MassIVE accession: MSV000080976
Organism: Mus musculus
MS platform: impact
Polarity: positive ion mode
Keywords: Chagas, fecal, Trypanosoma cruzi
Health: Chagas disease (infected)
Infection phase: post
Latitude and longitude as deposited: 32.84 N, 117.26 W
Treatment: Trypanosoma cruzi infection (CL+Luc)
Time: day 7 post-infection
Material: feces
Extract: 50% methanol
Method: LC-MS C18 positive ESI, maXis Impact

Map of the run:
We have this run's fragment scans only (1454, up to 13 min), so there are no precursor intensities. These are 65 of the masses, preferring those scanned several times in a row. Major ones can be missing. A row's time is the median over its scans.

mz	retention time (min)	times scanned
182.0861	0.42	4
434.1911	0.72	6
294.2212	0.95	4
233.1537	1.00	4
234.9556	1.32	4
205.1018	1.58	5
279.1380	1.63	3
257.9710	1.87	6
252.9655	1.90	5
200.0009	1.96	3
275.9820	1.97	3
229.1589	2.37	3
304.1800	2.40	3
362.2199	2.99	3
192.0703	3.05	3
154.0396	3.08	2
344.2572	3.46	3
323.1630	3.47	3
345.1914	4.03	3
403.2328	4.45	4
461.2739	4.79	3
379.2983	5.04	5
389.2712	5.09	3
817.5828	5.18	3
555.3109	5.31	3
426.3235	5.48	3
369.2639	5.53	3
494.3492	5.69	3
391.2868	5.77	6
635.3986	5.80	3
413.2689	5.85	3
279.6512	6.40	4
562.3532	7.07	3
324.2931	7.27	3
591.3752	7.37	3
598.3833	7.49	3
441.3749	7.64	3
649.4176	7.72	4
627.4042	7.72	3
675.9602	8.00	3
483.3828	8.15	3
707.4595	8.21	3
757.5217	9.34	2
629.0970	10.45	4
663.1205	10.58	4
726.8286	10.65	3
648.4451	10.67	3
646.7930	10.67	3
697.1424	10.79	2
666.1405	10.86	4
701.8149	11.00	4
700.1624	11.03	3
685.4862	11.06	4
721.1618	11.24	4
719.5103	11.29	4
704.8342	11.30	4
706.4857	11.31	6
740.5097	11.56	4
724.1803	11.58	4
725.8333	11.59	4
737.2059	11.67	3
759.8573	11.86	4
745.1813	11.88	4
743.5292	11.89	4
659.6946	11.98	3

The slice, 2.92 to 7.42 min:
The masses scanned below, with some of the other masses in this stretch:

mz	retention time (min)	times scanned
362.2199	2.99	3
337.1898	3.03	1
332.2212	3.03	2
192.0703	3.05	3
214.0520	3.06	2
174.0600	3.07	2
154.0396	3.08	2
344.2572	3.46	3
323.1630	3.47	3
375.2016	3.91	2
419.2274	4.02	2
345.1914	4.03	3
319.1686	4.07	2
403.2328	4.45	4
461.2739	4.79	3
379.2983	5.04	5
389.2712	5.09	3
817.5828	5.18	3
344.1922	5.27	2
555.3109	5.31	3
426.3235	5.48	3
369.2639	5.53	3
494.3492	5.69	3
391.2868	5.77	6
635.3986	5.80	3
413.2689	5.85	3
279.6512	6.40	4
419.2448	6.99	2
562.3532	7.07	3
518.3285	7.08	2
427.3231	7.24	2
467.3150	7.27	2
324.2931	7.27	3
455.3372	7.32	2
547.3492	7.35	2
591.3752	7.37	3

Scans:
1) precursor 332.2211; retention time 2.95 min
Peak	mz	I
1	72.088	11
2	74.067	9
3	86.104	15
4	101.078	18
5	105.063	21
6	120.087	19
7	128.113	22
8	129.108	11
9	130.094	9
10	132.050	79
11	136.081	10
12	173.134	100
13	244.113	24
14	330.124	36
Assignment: Likely formula C15H29N3O5 ([M+H]+, ion C15H30N3O5+). Some main peaks are unassigned, so the spectrum may be mixed.

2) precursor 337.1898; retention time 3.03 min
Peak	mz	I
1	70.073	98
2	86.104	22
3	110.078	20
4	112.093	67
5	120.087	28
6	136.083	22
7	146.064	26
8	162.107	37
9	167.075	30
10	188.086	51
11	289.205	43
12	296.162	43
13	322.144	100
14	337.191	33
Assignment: Tentative composition C16H25N4O4+. A better scan would help confirm this. Some main peaks are unassigned, so the spectrum may be mixed.

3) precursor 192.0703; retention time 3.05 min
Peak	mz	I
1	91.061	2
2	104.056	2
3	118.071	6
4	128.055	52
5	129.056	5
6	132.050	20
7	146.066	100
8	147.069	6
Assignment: Neutral losses: CH2O2 to 146.066, C2H4O2 to 132.050, CH2O2 + H2O to 128.055.

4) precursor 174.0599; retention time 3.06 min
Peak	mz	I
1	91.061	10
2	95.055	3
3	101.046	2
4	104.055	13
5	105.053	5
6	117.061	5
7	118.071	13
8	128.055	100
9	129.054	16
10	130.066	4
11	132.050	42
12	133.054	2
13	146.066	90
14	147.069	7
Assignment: Tentative composition C7H12NO2S+. This ion alone may not settle the call.

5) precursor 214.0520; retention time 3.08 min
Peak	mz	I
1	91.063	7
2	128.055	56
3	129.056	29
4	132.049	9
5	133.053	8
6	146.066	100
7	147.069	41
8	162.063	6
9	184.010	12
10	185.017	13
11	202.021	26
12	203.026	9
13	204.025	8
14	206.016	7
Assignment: The ion is C7H13NNaO3S+. This ion alone may not settle the call. Some main peaks are unassigned, so the spectrum may be mixed.

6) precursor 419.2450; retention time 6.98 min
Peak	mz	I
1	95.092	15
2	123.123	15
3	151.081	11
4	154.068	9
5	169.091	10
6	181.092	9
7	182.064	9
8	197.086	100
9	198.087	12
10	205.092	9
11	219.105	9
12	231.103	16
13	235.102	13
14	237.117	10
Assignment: Tentative composition C24H35O6+. A better scan would help confirm this. Some main peaks are unassigned, so the spectrum may be mixed.

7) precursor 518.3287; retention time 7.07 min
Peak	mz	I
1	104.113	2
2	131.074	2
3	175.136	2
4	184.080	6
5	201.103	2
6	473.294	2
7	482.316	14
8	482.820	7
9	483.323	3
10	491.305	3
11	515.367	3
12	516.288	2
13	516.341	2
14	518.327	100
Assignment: Tentative composition C26H49NO7P+. A better scan would help confirm this.

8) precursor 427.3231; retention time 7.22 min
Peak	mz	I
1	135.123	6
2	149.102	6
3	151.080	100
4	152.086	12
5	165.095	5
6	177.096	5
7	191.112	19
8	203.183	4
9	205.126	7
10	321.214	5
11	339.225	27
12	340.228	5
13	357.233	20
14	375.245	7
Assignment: Tentative composition C28H43O3+. Some main peaks are unassigned, so the spectrum may be mixed.

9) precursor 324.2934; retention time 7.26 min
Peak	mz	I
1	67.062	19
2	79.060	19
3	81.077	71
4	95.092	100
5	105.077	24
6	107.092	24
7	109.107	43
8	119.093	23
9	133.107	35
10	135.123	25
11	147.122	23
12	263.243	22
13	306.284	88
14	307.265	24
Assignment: Tentative composition C20H38NO2+. A better scan would help confirm this. Some main peaks are unassigned, so the spectrum may be mixed.

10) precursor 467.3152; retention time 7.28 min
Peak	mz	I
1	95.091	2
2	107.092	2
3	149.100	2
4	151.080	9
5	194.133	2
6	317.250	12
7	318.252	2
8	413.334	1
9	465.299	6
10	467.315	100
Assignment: Tentative composition C28H44NaO4+. A better scan would help confirm this.

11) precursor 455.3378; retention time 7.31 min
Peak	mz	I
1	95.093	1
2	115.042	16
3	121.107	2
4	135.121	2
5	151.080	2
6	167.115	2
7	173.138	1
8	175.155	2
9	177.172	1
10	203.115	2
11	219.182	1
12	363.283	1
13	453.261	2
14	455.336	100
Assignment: Tentative composition C24H48NaO6+. A better scan would help confirm this.

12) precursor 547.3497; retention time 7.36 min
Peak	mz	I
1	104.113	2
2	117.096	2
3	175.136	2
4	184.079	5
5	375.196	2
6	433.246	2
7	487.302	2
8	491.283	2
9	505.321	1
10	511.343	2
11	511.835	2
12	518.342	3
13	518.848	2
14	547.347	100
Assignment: Unassigned.

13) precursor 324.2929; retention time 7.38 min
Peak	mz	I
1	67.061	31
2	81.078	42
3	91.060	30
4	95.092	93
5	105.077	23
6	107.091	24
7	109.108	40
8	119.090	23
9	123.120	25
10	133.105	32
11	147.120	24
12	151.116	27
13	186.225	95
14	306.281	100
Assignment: Probably NAE 18:2, C20H37NO2, as [M+H]+. Some main peaks are unassigned, so the spectrum may be mixed.

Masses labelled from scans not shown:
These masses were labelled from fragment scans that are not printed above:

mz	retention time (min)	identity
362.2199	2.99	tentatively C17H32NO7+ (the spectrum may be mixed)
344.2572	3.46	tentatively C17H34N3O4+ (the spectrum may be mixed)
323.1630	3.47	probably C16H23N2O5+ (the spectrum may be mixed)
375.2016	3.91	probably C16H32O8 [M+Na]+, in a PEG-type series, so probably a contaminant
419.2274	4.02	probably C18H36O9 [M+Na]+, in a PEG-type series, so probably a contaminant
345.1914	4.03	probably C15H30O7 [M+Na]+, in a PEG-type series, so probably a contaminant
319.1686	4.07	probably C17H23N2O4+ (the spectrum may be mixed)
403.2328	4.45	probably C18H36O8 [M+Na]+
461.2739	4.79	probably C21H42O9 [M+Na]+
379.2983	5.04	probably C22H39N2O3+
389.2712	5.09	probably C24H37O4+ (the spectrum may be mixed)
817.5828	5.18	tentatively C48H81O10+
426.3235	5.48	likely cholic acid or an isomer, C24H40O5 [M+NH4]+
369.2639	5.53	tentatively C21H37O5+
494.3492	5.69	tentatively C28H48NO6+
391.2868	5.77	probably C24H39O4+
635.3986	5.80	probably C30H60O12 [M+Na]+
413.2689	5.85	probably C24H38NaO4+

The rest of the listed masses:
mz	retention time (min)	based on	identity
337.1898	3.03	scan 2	tentatively C16H25N4O4+ (the spectrum may be mixed)
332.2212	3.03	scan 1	probably C15H29N3O5 [M+H]+ (the spectrum may be mixed)
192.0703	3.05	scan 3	unknown
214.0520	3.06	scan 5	probably C7H13NNaO3S+ (the spectrum may be mixed)
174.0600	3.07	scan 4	tentatively C7H12NO2S+
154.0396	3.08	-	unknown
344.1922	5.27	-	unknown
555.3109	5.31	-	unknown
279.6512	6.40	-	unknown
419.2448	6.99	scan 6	tentatively C24H35O6+ (the spectrum may be mixed)
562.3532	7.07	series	likely an ethoxylated polymer, one of a series with steps of C2H4O
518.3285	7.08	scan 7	tentatively C26H49NO7P+, in a PEG-type series, so probably a contaminant
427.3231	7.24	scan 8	tentatively C28H43O3+ (the spectrum may be mixed)
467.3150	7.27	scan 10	tentatively C28H44NaO4+
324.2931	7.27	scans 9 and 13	likely NAE 18:2, C20H37NO2 [M+H]+ (the spectrum may be mixed)
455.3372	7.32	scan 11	tentatively C24H48NaO6+
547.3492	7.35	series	likely an ethoxylated polymer, one of a series with steps of C2H4O
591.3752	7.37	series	likely an ethoxylated polymer, one of a series with steps of C2H4O